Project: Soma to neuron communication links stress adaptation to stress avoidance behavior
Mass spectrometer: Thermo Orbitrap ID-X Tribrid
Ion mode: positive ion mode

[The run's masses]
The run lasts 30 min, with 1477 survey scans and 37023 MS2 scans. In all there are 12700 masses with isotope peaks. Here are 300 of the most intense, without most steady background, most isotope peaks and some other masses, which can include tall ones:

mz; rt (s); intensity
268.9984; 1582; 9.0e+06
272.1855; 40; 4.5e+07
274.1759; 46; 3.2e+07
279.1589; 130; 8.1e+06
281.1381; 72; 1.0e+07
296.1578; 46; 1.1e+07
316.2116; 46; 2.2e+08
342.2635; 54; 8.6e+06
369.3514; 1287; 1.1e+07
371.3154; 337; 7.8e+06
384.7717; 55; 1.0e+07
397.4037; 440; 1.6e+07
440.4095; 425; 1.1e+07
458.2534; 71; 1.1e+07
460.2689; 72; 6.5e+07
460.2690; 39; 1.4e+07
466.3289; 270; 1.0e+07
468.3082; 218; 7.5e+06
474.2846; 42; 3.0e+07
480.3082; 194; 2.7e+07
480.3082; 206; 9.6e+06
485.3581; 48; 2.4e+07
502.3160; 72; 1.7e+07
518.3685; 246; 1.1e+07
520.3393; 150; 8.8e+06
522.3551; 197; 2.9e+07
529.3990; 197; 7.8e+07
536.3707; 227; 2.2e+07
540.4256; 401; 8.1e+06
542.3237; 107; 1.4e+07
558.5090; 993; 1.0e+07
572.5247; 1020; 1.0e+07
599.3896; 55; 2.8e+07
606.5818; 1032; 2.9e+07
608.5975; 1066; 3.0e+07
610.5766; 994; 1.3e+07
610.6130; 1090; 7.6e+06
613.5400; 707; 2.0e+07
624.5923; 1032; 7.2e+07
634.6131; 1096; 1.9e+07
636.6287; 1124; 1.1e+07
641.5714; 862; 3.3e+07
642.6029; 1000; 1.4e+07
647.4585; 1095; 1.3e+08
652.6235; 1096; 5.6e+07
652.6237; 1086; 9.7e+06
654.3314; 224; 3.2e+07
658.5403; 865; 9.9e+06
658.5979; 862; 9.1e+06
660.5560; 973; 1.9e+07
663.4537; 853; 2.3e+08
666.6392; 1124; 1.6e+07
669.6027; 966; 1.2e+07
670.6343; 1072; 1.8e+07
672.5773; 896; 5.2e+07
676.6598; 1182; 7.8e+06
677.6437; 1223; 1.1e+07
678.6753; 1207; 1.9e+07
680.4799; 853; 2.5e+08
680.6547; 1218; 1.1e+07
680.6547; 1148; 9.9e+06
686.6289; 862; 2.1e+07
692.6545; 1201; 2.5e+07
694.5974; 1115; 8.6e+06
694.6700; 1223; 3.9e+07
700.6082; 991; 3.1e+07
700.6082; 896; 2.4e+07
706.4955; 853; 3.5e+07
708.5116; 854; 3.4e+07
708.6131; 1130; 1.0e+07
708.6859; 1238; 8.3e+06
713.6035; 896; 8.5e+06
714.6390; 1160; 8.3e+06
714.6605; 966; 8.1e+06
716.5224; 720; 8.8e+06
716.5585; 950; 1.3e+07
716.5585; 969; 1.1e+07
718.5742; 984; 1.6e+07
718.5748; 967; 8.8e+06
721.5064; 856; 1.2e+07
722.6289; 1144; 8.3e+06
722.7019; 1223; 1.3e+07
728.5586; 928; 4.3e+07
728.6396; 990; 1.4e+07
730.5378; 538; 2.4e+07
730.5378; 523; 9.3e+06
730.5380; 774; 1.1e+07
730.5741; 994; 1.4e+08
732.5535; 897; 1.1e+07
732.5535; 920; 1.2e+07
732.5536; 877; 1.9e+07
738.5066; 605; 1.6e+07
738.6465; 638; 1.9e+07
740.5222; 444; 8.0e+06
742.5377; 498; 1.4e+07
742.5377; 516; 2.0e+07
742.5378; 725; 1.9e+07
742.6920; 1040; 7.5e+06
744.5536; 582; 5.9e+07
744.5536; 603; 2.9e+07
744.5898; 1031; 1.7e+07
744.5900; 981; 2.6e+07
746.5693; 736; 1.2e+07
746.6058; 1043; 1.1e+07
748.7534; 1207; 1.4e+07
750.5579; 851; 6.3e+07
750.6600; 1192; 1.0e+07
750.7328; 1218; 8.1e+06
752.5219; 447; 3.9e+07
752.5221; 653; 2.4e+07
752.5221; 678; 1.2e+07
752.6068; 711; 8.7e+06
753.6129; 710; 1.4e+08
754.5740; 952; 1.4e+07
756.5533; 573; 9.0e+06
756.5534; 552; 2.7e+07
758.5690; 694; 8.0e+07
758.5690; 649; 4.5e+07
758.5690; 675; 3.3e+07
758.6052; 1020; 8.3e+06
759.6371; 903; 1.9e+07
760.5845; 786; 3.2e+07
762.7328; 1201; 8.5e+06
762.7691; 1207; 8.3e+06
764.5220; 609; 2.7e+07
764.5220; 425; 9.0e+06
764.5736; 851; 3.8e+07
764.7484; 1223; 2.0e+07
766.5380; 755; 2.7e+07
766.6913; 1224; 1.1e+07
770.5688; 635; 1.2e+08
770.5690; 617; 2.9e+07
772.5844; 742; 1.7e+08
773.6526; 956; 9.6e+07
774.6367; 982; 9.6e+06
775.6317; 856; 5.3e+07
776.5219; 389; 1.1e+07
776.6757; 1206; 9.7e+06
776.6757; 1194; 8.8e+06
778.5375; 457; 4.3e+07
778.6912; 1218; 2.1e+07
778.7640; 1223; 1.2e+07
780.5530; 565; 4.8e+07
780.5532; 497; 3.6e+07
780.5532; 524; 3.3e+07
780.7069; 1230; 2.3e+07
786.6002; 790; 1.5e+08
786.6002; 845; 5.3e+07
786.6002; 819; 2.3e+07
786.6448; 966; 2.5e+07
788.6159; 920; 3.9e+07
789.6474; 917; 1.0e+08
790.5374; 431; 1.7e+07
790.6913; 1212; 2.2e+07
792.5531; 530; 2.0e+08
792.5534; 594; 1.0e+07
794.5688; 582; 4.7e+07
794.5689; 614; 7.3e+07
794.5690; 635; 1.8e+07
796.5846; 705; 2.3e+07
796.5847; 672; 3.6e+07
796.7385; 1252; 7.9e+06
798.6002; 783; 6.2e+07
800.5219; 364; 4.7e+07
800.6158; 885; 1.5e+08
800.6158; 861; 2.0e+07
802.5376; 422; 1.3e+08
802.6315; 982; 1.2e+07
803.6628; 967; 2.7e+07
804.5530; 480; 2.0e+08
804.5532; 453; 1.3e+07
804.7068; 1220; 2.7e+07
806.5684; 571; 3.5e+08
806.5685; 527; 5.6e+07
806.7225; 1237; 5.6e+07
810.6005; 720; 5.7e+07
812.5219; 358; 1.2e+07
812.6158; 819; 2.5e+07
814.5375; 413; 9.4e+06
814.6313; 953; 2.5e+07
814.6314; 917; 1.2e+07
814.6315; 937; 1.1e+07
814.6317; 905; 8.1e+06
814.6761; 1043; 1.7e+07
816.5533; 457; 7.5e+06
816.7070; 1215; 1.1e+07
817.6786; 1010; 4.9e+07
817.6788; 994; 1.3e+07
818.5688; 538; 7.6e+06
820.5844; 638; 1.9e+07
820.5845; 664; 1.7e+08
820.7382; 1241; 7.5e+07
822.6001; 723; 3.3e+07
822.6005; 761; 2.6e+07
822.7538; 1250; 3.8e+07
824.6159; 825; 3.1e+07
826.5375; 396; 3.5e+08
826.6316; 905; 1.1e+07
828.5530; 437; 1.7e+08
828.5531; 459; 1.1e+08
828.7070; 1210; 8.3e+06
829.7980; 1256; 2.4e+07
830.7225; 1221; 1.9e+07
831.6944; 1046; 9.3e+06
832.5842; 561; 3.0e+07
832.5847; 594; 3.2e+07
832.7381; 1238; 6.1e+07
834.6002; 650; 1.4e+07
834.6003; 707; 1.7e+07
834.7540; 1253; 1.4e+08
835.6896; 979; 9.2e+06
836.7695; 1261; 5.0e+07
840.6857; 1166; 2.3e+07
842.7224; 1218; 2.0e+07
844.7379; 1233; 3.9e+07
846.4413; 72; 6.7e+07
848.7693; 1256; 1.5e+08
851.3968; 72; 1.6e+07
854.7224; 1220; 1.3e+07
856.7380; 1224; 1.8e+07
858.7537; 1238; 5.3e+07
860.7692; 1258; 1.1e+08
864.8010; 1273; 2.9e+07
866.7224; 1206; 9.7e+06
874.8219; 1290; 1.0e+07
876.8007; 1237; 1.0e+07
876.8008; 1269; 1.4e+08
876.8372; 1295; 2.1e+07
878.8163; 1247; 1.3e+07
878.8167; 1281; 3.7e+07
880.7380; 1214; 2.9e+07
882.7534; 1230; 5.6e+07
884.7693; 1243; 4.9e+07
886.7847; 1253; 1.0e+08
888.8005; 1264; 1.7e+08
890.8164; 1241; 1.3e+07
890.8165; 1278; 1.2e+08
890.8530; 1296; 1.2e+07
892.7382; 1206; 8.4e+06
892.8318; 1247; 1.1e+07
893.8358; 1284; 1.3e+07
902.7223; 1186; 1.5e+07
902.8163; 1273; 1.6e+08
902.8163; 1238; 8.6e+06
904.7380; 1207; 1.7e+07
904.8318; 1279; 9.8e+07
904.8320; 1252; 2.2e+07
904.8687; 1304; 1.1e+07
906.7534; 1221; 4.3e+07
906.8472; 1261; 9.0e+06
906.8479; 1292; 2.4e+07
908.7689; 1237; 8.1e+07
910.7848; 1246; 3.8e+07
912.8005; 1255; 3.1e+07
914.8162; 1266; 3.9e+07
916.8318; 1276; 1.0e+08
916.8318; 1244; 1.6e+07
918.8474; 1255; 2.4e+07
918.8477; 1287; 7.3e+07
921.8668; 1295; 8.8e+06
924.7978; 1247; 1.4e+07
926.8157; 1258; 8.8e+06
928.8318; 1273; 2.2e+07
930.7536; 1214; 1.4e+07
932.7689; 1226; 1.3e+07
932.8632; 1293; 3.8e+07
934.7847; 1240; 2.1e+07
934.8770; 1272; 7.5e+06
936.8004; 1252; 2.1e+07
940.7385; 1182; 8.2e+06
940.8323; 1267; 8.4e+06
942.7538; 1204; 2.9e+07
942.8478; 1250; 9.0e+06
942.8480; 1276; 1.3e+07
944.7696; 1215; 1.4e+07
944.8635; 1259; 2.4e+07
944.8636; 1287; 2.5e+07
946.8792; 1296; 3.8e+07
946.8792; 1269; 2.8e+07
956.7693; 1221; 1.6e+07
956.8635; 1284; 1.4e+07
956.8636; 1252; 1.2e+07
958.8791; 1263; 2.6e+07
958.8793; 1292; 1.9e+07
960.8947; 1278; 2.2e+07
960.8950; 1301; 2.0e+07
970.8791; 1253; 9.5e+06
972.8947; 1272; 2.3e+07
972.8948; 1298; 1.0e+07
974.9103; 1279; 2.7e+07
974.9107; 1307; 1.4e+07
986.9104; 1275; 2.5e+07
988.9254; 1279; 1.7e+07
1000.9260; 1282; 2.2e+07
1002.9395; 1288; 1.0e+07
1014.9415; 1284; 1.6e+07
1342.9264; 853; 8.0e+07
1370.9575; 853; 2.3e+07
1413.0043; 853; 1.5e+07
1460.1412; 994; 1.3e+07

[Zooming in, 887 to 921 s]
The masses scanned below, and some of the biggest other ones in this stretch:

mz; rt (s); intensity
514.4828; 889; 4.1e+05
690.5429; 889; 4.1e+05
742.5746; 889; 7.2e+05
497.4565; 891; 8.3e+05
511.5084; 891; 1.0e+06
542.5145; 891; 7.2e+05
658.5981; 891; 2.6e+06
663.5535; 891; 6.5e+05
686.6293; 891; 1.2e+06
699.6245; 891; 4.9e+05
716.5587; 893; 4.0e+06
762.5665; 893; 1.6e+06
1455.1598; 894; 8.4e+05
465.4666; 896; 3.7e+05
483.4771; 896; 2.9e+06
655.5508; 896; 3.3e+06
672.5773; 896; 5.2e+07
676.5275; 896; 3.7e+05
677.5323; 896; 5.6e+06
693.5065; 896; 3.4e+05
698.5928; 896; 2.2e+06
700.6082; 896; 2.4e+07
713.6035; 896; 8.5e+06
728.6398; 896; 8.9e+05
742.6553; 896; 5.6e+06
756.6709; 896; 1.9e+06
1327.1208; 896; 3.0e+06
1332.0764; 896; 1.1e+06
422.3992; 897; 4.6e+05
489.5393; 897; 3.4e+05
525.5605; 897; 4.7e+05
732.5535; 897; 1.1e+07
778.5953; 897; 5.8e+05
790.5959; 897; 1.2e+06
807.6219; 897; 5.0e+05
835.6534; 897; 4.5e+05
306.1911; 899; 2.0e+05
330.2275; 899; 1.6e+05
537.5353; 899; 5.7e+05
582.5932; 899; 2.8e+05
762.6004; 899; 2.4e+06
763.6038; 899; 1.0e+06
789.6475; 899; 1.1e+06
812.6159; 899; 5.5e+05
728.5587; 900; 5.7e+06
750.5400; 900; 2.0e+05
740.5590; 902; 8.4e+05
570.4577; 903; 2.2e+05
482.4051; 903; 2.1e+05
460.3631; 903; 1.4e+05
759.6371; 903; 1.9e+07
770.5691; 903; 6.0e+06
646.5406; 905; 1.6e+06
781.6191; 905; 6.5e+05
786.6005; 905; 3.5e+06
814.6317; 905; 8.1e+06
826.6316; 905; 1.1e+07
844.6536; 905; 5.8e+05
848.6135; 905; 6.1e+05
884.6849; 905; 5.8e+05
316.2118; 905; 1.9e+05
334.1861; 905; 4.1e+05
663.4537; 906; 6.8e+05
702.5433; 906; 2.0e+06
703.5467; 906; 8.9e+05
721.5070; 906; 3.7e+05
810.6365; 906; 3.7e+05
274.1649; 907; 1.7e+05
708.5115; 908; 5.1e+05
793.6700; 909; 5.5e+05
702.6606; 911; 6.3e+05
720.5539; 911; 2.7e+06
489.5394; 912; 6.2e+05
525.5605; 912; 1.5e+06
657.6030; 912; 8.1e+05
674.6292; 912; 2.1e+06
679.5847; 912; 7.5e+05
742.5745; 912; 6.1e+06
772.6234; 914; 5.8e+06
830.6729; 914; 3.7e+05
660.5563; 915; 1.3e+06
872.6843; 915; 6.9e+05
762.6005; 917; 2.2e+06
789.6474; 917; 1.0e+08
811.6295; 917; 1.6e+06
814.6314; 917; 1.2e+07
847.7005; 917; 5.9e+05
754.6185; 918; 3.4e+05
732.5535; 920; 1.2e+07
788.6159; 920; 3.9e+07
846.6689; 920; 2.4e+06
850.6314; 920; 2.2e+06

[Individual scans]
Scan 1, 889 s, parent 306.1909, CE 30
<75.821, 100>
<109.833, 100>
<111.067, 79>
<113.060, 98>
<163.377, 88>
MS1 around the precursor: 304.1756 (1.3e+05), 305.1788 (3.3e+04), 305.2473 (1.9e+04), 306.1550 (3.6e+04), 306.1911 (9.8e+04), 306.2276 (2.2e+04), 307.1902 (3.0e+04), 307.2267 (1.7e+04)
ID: Composition C14H28NO6+; not identified further. Another ion of the same compound would help confirm this. Some main peaks are unassigned, so the spectrum may be mixed.

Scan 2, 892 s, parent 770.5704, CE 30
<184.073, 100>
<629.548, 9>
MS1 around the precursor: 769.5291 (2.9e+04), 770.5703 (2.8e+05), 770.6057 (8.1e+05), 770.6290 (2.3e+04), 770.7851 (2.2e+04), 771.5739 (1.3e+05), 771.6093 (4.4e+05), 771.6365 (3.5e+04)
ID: Composition C43H81NO8P+; not identified further. Likely class: Glycerophospholipids.
Assigned peaks:
- 184.073: C5H15NO4P+
- 629.548: C41H73O4+

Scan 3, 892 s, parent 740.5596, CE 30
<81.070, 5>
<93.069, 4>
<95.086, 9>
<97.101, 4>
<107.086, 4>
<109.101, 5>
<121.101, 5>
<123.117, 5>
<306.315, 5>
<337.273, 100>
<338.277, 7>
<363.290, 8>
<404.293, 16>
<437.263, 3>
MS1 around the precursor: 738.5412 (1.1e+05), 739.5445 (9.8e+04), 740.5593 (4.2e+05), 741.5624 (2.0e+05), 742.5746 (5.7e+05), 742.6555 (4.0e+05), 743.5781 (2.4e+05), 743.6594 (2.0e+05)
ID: Composition C42H79NO7P+; not identified further.
Assigned peaks:
- 81.070: C6H9+
- 93.069: C7H9+
- 95.086: C7H11+
- 97.101: C7H13+
- 107.086: C8H11+
- 109.101: C8H13+
- 121.101: C9H13+
- 123.117: C9H15+
- 306.315: C21H40N+
- 337.273: C21H37O3+
- 404.293: C21H43NO4P+

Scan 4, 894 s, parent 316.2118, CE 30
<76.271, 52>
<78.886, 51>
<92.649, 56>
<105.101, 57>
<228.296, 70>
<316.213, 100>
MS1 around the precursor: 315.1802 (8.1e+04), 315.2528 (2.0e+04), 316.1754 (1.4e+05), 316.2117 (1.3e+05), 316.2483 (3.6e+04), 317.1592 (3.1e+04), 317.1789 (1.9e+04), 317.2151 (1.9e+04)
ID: Ion formula probably C16H30NO5+. This scan alone may not settle the call. Some main peaks are unassigned, so the spectrum may be mixed. The spectrum may be mixed.

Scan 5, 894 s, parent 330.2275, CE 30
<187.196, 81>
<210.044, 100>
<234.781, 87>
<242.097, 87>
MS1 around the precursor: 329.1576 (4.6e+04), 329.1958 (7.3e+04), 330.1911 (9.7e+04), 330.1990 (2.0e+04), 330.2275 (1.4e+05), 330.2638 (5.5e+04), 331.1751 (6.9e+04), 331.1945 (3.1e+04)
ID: Ion formula probably C17H32NO5+. This scan alone may not settle the call. Some main peaks are unassigned, so the spectrum may be mixed. The spectrum may be mixed.

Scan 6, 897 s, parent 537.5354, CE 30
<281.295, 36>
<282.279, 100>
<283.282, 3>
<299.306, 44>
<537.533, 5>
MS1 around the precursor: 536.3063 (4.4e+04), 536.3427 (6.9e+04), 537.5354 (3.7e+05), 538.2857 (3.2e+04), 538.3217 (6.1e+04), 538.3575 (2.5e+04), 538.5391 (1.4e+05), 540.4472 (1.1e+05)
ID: Likely N-[2-(hexadecanoylamino)ethyl]hexadecanamide, CCCCCCCCCCCCCCCC(=O)NCCNC(=O)CCCCCCCCCCCCCCC or a close isomer (C34H68N2O2, [M+H]+). Likely class: Fatty Acyls.
Assigned peaks:
- 281.295: C18H37N2+
- 282.279: C18H36NO+
- 299.306: C18H39N2O+
- 537.533: precursor

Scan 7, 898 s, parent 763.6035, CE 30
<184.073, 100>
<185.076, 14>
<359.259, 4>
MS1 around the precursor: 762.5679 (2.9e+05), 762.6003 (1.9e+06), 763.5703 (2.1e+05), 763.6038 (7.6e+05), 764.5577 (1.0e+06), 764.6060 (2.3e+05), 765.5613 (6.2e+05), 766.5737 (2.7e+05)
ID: Likely the lipid PC 34:0 (C42H84NO8P, [M+H]+). The selected precursor is its M+1 isotope peak.

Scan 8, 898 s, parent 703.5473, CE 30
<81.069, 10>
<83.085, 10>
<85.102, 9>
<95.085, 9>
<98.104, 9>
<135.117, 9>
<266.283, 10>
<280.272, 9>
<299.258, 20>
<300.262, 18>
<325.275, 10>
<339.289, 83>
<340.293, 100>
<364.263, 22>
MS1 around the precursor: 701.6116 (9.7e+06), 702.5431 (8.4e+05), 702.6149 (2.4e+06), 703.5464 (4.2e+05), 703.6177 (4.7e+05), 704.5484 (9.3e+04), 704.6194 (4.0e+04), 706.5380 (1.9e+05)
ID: Composition C39H77NO7P+; not identified further. The selected precursor is its M+1 isotope peak. The spectrum may be mixed.

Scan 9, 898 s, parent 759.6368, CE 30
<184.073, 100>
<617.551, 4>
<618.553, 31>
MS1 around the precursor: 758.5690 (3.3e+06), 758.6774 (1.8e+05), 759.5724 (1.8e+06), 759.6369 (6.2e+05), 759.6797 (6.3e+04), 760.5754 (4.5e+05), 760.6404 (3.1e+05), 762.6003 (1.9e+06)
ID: Lipid SM 38:1;O2 (C43H87N2O6P, [M+H]+); chains and positions are not fixed.
Assigned peaks:
- 184.073: C5H15NO4P+

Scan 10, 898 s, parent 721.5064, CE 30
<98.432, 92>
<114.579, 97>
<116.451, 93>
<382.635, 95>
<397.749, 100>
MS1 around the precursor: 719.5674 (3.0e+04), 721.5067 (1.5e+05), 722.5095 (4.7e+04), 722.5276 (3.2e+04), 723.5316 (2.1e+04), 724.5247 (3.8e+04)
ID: Ion formula probably C44H70N2O4P+. Another ion of the same compound would help confirm this. Some main peaks are unassigned, so the spectrum may be mixed.

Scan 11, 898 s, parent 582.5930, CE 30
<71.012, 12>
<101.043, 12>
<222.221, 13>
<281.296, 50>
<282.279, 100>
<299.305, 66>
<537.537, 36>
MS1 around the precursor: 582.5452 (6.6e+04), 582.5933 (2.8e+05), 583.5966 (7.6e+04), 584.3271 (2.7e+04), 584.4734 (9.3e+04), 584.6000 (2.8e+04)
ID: [M+NH4]+ of C36H72N2O2; a weak lead is N-[2-(hexadecanoylamino)ethyl]octadecanamide, CCCCCCCCCCCCCCCCCC(=O)NCCNC(=O)CCCCCCCCCCCCCCC or something close to it.
Assigned peaks:
- 71.012: C3H3O2+
- 222.221: C15H28N+
- 282.279: C18H36NO+
- 299.305: C18H39N2O+

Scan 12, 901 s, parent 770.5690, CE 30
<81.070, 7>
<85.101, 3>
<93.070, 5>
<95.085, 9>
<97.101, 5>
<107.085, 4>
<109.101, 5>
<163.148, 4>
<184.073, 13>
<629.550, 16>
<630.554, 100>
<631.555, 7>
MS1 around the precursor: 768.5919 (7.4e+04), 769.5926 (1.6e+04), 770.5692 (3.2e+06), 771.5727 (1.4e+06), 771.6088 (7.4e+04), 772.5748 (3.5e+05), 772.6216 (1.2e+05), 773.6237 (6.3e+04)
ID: Composition C43H81NO8P+; not identified further.

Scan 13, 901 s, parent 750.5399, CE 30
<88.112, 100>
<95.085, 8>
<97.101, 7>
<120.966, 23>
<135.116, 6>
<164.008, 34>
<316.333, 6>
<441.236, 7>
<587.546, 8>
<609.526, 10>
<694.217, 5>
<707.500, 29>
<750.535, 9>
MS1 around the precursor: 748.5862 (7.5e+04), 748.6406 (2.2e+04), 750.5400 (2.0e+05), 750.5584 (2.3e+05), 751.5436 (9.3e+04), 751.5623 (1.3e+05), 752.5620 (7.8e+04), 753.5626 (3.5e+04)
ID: Likely the lipid PE O-36:3 (C41H78NO7P, [M+Na]+). The spectrum may be mixed.
Assigned peaks:
- 88.112: C5H14N+
- 95.085: C7H11+
- 97.101: C7H13+
- 135.116: C10H15+
- 164.008: C2H8NNaO4P+
- 441.236: C21H39NaO6P+
- 750.535: precursor

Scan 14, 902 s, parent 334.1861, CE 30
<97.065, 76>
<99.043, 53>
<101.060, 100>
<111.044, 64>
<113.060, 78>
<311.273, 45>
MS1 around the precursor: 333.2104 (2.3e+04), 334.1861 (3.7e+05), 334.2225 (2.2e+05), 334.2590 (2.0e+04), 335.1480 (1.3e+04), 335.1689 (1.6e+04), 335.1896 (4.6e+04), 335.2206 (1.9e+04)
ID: Composition C15H28NO7+; not identified further.
Assigned peaks:
- 97.065: C6H9O+
- 99.043: C5H7O2+
- 101.060: C5H9O2+
- 111.044: C6H7O2+
- 113.060: C6H9O2+

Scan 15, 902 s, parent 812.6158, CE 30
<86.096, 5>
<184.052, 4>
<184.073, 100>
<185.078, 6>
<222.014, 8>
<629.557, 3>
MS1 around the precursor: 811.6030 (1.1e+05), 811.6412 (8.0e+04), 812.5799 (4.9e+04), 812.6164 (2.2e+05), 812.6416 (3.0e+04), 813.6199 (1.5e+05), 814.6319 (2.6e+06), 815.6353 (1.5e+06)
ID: Fragments are those of a phosphatidylcholine. Mass fits PC 38:3, C46H86NO8P, as [M+H]+.
Assigned peaks:
- 86.096: C5H12N+
- 184.073: C5H15NO4P+

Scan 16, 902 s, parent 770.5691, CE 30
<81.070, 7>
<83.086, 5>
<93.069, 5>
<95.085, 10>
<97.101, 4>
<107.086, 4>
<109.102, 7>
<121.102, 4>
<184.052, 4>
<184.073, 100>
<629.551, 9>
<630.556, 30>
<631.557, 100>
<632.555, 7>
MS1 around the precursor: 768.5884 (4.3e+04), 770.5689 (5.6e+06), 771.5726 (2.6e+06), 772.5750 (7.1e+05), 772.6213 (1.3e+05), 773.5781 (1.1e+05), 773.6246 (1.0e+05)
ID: Composition C43H81NO8P+; not identified further.
Assigned peaks:
- 81.070: C6H9+
- 83.086: C6H11+
- 93.069: C7H9+
- 95.085: C7H11+
- 97.101: C7H13+
- 107.086: C8H11+
- 109.102: C8H13+
- 184.073: C5H15NO4P+
- 630.556: C37H77NO4P+

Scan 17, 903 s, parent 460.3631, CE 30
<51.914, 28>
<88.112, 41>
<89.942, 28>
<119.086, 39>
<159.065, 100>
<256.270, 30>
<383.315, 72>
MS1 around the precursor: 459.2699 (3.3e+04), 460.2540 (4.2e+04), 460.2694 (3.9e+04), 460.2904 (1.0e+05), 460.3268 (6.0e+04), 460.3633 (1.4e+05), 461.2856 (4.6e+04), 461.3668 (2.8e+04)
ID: Composition C25H50NO6+; not identified further.
Assigned peaks:
- 119.086: C9H11+
- 159.065: C7H11O4+
- 383.315: C23H43O4+

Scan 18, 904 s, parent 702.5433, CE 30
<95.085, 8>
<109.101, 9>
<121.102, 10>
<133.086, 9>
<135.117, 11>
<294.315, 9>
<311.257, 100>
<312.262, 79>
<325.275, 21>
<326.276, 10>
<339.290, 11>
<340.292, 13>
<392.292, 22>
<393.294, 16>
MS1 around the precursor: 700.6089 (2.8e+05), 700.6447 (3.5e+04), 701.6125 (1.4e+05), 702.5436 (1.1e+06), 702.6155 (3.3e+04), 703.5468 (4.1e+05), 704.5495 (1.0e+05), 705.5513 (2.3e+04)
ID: Composition C39H77NO7P+; not identified further. Likely class: Glycerophospholipids.
Assigned peaks:
- 95.085: C7H11+
- 109.101: C8H13+
- 121.102: C9H13+
- 135.117: C10H15+
- 294.315: C20H40N+
- 311.257: C19H35O3+
- 325.275: C23H35N+•
- 392.292: C20H43NO4P+

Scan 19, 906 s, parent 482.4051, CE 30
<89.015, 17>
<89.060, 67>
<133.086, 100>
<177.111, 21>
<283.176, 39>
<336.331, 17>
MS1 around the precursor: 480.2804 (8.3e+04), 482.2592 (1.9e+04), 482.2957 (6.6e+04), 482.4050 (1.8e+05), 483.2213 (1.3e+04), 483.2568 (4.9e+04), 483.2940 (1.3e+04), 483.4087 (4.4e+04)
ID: C25H56NO7+; most likely C25H52O7 as [M+NH4]+. No structure assigned.
Candidates for C25H52O7 [M+NH4]+, with the chance of each:
- 28% CCCCCCCCCCCCCOCCOCCOCCOCCOCCOCCO
- 6% CCCCCCCCCCCC(C)OCCOCCOCCOCCOCCOCCO (in silico)
- 66% something else

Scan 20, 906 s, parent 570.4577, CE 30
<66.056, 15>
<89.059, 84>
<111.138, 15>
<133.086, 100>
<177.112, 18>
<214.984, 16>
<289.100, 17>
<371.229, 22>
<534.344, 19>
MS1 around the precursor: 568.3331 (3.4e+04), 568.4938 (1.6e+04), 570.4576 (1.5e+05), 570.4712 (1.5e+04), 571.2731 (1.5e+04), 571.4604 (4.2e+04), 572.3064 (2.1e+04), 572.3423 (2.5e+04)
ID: C29H64NO9+; most likely C29H60O9 as [M+NH4]+. No structure assigned. Likely class: Organooxygen compounds.
Assigned peaks:
- 89.059: C4H9O2+
- 133.086: C6H13O3+
- 177.112: C8H17O4+
Candidates for C29H60O9 [M+NH4]+, with the chance of each:
- 26% CCCCCCCCCCCC(C)OCCOCCOCCOCCOCCOCCOCCOCCO
- 14% CCCCCCCCCCCCCOCCOCCOCCOCCOCCOCCOCCOCCO
- 4% CCCCCCCCCCC(CC)OCCOCCOCCOCCOCCOCCOCCOCCO (in silico)
- 3% CCCCCCC(CCCCCC)OCCOCCOCCOCCOCCOCCOCCOCCO (in silico)
- 53% something else

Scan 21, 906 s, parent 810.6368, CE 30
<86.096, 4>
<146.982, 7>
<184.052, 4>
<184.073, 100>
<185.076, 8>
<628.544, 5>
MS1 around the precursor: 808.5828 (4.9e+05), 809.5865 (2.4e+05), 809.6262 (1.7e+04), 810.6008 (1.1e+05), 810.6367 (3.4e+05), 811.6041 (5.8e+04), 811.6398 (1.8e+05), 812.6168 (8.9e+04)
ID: Composition C47H89NO7P+; not identified further. Likely class: Glycerophospholipids.
Assigned peaks:
- 86.096: C5H12N+
- 184.073: C5H15NO4P+
- 628.544: C44H70NO+

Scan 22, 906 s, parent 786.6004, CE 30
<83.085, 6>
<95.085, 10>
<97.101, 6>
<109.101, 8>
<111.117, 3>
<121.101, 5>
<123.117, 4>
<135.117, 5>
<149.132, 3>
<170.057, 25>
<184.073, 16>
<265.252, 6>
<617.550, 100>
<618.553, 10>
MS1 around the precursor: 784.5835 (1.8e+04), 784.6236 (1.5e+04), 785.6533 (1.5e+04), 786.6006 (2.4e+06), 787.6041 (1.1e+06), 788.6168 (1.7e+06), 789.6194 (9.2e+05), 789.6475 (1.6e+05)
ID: Composition C44H85NO8P+; not identified further. Likely class: Glycerophospholipids.
Assigned peaks:
- 83.085: C6H11+
- 95.085: C7H11+
- 97.101: C7H13+
- 109.101: C8H13+
- 121.101: C9H13+
- 135.117: C10H15+
- 170.057: C4H13NO4P+
- 184.073: C5H15NO4P+
- 265.252: C18H33O+
- 617.550: C40H73O4+

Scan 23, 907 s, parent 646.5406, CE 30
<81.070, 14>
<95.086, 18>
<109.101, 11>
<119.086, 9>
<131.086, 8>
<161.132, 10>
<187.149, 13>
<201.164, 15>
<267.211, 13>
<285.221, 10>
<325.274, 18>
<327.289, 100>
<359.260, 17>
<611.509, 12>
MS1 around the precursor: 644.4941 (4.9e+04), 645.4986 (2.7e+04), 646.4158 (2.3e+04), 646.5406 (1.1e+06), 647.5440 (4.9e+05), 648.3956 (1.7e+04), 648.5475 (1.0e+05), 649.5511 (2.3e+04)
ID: C40H72NO5+; most likely C40H68O5 as [M+NH4]+. No structure assigned.
Assigned peaks:
- 81.070: C6H9+
- 95.086: C7H11+
- 109.101: C8H13+
- 119.086: C9H11+
- 131.086: C10H11+
- 161.132: C12H17+
- 187.149: C14H19+
- 201.164: C15H21+
- 267.211: C20H27+
- 285.221: C20H29O+
- 327.289: C20H39O3+

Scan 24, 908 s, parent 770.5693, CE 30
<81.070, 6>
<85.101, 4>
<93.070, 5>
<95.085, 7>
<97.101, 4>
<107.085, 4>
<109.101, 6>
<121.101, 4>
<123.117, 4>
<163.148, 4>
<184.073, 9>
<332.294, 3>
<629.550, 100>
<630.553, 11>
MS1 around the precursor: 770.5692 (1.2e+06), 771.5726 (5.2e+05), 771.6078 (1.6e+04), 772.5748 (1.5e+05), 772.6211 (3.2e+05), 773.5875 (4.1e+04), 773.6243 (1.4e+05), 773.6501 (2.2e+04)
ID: Composition C43H81NO8P+; not identified further. Likely class: Glycerophospholipids.
Assigned peaks:
- 81.070: C6H9+
- 93.070: C7H9+
- 95.085: C7H11+
- 107.085: C8H11+
- 109.101: C8H13+
- 121.101: C9H13+
- 163.148: C12H19+
- 184.073: C5H15NO4P+
- 629.550: C41H73O4+

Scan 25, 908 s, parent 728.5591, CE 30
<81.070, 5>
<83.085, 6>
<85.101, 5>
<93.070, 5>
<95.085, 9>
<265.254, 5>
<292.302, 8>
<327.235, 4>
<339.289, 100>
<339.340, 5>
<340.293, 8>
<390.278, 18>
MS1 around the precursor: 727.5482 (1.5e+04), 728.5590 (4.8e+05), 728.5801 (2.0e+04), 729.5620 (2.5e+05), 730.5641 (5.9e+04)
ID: Appears at about the same time as scan 13, and together they fit one molecule, C41H78NO7P, as [M+Na]+ there and [M+H]+ here. So this ion is probably C41H79NO7P+.
Assigned peaks:
- 81.070: C6H9+
- 83.085: C6H11+
- 85.101: C6H13+
- 93.070: C7H9+
- 95.085: C7H11+
- 339.289: C21H39O3+
- 390.278: C27H36NO+

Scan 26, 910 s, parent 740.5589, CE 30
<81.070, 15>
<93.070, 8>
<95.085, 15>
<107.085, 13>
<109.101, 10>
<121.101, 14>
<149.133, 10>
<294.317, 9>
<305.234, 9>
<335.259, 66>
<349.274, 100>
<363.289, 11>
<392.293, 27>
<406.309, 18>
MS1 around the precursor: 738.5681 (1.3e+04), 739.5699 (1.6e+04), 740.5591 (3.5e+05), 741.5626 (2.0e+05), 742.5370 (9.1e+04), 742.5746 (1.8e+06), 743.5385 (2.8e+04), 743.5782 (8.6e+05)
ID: Composition C42H79NO7P+; not identified further. Likely class: Glycerophospholipids.
Assigned peaks:
- 81.070: C6H9+
- 93.070: C7H9+
- 95.085: C7H11+
- 107.085: C8H11+
- 109.101: C8H13+
- 121.101: C9H13+
- 149.133: C11H17+
- 363.289: C23H39O3+
- 392.293: C27H38NO+
- 406.309: C28H40NO+

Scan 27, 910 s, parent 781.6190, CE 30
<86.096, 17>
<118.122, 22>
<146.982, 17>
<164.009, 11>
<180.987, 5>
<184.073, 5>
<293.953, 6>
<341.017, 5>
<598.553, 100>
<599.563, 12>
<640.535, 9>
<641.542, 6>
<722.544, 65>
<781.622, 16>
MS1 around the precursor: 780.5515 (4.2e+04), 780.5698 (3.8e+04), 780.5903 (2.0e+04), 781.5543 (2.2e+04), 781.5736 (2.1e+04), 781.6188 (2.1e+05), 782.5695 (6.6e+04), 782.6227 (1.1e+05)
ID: Appears at about the same time as scan 9, and the two masses fit one molecule, C43H87N2O6P, as [M+H]+ there and [M+Na]+ here. So this ion is probably C43H87N2NaO6P+.
Assigned peaks:
- 86.096: C5H12N+
- 118.122: C6H16NO+
- 146.982: C2H5NaO4P+
- 598.553: C38H73NNaO2+
- 722.544: C40H78NNaO6P+
- 781.622: precursor

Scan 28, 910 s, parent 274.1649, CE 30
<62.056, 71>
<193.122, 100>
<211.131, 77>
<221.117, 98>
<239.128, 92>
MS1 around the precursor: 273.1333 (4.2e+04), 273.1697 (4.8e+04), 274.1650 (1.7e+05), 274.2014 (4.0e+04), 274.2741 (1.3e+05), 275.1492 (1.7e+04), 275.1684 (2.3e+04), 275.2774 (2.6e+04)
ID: Composition C13H24NO5+; not identified further.
Assigned peaks:
- 193.122: C12H17O2+
- 221.117: C13H17O3+
- 239.128: C13H19O4+

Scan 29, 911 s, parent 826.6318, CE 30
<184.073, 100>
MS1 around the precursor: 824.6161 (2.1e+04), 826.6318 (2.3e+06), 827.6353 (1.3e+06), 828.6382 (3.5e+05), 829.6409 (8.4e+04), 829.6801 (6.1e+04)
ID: C47H89NO8P+; most likely C47H88NO8P as [M+H]+. No structure assigned. Likely class: Glycerophospholipids.
Assigned peaks:
- 184.073: C5H15NO4P+

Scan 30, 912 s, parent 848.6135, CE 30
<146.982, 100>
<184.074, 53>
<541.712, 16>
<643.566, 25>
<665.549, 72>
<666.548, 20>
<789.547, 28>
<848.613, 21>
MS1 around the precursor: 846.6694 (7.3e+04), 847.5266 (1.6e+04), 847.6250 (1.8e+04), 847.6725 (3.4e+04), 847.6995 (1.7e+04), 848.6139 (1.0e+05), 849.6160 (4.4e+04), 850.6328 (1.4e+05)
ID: Elutes with scan 29, and together they fit one molecule, C47H88NO8P, as [M+H]+ there and [M+Na]+ here. That would make the ion C47H88NNaO8P+.
Assigned peaks:
- 146.982: C2H5NaO4P+
- 643.566: C42H75O4+
- 665.549: C44H73O4+
- 848.613: precursor

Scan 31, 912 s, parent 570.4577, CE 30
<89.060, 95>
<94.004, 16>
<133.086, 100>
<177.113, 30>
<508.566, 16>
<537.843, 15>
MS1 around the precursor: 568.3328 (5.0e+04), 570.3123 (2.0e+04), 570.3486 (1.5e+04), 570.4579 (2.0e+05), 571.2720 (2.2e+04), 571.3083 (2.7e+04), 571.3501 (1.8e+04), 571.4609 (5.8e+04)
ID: Composition C29H64NO9+; not identified further. Likely class: Organooxygen compounds.
Assigned peaks:
- 89.060: C4H9O2+
- 133.086: C6H13O3+
- 177.113: C11H15NO+•

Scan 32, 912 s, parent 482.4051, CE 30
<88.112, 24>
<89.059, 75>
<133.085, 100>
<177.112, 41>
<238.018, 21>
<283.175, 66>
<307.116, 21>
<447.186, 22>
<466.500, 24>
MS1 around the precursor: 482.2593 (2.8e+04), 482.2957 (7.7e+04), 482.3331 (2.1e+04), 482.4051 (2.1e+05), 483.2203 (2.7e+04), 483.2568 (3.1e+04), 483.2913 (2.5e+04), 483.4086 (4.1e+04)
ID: Composition C25H56NO7+; not identified further. Likely class: Organooxygen compounds.
Assigned peaks:
- 283.175: C12H27O7+

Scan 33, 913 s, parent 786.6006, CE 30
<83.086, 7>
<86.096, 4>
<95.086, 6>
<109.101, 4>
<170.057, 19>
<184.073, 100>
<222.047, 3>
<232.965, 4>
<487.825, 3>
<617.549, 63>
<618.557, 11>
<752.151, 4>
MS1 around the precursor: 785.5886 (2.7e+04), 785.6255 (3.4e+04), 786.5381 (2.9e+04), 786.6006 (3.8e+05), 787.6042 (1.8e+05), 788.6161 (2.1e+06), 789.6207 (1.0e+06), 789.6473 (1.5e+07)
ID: PC 36:2, C44H84NO8P, [M+H]+; phosphatidylcholine by its class-specific fragments.
Assigned peaks:
- 83.086: C6H11+
- 95.086: C7H11+
- 170.057: C4H13NO4P+
- 184.073: C5H15NO4P+
- 617.549: C40H73O4+
- 618.557: C36H77NO4P+

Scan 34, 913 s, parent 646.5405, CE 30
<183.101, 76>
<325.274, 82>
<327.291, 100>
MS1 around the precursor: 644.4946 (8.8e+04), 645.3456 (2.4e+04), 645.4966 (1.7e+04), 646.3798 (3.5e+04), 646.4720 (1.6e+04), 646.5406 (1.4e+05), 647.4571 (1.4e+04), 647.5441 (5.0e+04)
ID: Ion formula probably C40H72NO5+.
Assigned peaks:
- 183.101: C10H15O3+
- 327.291: C23H37N+•

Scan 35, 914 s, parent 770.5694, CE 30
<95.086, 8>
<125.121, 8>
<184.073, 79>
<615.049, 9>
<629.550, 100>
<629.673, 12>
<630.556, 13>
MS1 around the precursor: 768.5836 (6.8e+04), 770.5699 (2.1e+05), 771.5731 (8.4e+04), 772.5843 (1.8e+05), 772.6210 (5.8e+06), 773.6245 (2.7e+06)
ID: Composition C43H81NO8P+; not identified further. Likely class: Glycerophospholipids.
Assigned peaks:
- 95.086: C7H11+
- 184.073: C5H15NO4P+
- 629.550: C41H73O4+
- 630.556: C37H77NO4P+

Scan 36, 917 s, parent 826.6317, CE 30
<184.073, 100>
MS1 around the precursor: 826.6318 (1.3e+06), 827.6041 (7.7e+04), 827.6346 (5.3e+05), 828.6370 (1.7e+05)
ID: Composition C45H90NNaO8P+; not identified further. Another ion of the same compound would help confirm this.

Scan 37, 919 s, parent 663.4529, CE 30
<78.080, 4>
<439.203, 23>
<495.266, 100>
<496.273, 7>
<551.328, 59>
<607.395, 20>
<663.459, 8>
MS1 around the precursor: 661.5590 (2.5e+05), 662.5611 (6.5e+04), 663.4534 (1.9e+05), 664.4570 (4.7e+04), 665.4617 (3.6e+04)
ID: Likely Tris(2,4-di-tert-butylphenyl)phosphate, CC(C)(C)c1ccc(OP(=O)(Oc2ccc(C(C)(C)C)cc2C(C)(C)C)Oc2ccc(C(C)(C)C)cc2C(C)(C)C)c(C(C)(C)C)c1 (C42H63O4P, [M+H]+). Likely class: Organic phosphoric acids and derivatives.
Assigned peaks:
- 439.203: C26H32O4P+
- 495.266: C30H40O4P+
- 551.328: C34H48O4P+
- 663.459: precursor
Candidates for C42H63O4P [M+H]+, with the chance of each:
- 82% Tris(2,4-di-tert-butylphenyl)phosphate, CC(C)(C)c1ccc(OP(=O)(Oc2ccc(C(C)(C)C)cc2C(C)(C)C)Oc2ccc(C(C)(C)C)cc2C(C)(C)C)c(C(C)(C)C)c1
- 18% something else

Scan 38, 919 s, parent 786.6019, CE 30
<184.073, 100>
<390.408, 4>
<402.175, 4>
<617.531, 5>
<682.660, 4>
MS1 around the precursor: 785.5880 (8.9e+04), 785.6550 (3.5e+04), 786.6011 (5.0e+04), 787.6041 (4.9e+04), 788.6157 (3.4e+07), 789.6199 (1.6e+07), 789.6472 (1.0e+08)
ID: phosphatidylcholine; PC 36:2; C44H84NO8P; [M+H]+.
Assigned peaks:
- 184.073: C5H15NO4P+
- 390.408: C27H52N+

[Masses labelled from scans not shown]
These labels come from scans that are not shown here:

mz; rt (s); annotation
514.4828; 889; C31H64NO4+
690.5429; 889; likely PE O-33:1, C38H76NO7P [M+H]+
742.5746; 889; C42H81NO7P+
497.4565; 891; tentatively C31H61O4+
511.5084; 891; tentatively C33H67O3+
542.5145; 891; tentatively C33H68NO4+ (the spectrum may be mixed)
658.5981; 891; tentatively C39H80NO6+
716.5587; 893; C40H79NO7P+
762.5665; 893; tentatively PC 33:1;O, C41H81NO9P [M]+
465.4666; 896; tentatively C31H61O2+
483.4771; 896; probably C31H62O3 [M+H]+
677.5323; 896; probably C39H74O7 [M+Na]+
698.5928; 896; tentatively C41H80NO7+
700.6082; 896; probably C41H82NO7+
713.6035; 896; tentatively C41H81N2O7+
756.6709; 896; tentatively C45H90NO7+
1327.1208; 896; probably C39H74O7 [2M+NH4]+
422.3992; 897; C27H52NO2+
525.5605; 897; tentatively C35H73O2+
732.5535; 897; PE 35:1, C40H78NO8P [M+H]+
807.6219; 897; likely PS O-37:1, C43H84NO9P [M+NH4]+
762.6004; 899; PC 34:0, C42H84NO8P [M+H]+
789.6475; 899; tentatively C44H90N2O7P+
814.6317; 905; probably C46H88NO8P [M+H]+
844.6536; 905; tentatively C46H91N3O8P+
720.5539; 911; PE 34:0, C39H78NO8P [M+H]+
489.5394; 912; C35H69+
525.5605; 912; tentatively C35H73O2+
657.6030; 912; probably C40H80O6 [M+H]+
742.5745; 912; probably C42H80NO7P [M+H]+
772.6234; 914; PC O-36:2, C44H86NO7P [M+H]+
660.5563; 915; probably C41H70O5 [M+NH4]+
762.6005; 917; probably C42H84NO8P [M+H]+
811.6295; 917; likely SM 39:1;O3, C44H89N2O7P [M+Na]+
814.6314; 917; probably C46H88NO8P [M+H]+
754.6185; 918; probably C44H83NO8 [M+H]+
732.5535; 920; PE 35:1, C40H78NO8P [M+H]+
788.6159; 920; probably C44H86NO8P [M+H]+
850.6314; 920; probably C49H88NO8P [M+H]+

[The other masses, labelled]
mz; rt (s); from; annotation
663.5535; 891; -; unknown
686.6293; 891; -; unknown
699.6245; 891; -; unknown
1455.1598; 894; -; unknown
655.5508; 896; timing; probably [M+H]+ of the molecule that gives 677.5323 (C39H74O7)
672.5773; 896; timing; probably [M+NH4]+ of the molecule that gives 677.5323 (C39H74O7)
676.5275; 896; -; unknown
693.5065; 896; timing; probably [M+K]+ of the molecule that gives 677.5323 (C39H74O7)
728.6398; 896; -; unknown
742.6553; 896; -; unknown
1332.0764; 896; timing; probably [2M+Na]+ of the molecule that gives 677.5323 (C39H74O7)
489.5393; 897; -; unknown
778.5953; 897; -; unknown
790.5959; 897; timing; probably [M+H]+ of the molecule that gives 807.6219 (likely PS O-37:1)
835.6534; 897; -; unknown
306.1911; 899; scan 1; probably C14H28NO6+ (the spectrum may be mixed)
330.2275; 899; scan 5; tentatively C17H32NO5+ (the spectrum may be mixed)
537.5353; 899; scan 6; likely N-[2-(hexadecanoylamino)ethyl]hexadecanamide or an isomer, C34H68N2O2 [M+H]+, usually a lab contaminant
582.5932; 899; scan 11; tentatively N-[2-(hexadecanoylamino)ethyl]octadecanamide or an isomer, C36H72N2O2 [M+NH4]+, usually a lab contaminant
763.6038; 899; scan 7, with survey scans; probably an isotope peak of 762.6004
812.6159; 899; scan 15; PC 38:3, C46H86NO8P [M+H]+
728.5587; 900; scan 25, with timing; probably [M+H]+ of the molecule that gives 750.5400 (likely PE O-36:3)
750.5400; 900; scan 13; likely PE O-36:3, C41H78NO7P [M+Na]+ (the spectrum may be mixed)
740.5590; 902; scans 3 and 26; C42H79NO7P+
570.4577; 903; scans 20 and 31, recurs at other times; probably C29H60O9 [M+NH4]+ (perhaps background, or a peak's tail)
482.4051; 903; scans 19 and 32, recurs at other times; probably C25H52O7 [M+NH4]+ (perhaps background, or a peak's tail)
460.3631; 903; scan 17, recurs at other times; C25H50NO6+ (perhaps background, or a peak's tail)
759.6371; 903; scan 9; SM 38:1;O2, C43H87N2O6P [M+H]+
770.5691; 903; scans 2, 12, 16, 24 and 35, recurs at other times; C43H81NO8P+ (perhaps background, or a peak's tail)
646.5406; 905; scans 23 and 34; probably C40H68O5 [M+NH4]+
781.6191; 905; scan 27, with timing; probably [M+Na]+ of the molecule that gives 759.6371 (SM 38:1;O2)
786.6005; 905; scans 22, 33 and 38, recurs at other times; PC 36:2, C44H84NO8P [M+H]+ (perhaps background, or a peak's tail)
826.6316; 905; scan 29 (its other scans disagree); probably C47H88NO8P [M+H]+
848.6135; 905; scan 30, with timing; probably [M+Na]+ of the molecule that gives 826.6316 (C47H88NO8P)
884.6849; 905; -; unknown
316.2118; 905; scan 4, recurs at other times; tentatively C16H30NO5+ (the spectrum may be mixed) (perhaps background, or a peak's tail)
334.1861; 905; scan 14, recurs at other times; C15H28NO7+ (perhaps background, or a peak's tail)
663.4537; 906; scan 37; likely Tris(2,4-di-tert-butylphenyl)phosphate, C42H63O4P [M+H]+, usually a lab contaminant
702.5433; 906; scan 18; C39H77NO7P+
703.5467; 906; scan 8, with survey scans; probably an isotope peak of 702.5433
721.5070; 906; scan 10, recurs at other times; tentatively C44H70N2O4P+ (the spectrum may be mixed) (perhaps background, or a peak's tail)
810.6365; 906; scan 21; C47H89NO7P+
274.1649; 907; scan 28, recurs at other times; C13H24NO5+ (perhaps background, or a peak's tail)
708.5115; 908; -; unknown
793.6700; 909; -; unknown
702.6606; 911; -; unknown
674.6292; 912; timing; probably [M+NH4]+ of the molecule that gives 657.6030 (C40H80O6)
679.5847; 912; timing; probably [M+Na]+ of the molecule that gives 657.6030 (C40H80O6)
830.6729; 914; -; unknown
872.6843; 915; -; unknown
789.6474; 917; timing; probably [M+NH4]+ of the molecule that gives 772.6234 (PC O-36:2)
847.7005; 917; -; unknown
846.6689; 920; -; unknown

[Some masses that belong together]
- At 896 s, 5 masses probably come from one molecule, C39H74O7: 677.5323 [M+Na]+, 655.5508 [M+H]+, 672.5773 [M+NH4]+, 693.5065 [M+K]+ and 1332.0764 [2M+Na]+.
- At 897 s, 2 masses probably come from one molecule, likely PS O-37:1 (C43H84NO9P): 807.6219 [M+NH4]+ and 790.5959 [M+H]+.
- At 900 s, 2 masses probably come from one molecule, likely PE O-36:3 (C41H78NO7P): 750.5400 [M+Na]+ and 728.5587 [M+H]+.
- At 903 s, 2 masses probably come from one molecule, SM 38:1;O2 (C43H87N2O6P): 759.6371 [M+H]+ and 781.6191 [M+Na]+.
- At 905 s, 2 masses probably come from one molecule, C47H88NO8P: 826.6316 [M+H]+ and 848.6135 [M+Na]+.
- At 912 s, 3 masses probably come from one molecule, C40H80O6: 657.6030 [M+H]+, 679.5847 [M+Na]+ and 674.6292 [M+NH4]+.
- At 914 s, 2 masses probably come from one molecule, PC O-36:2 (C44H86NO7P): 772.6234 [M+H]+ and 789.6474 [M+NH4]+.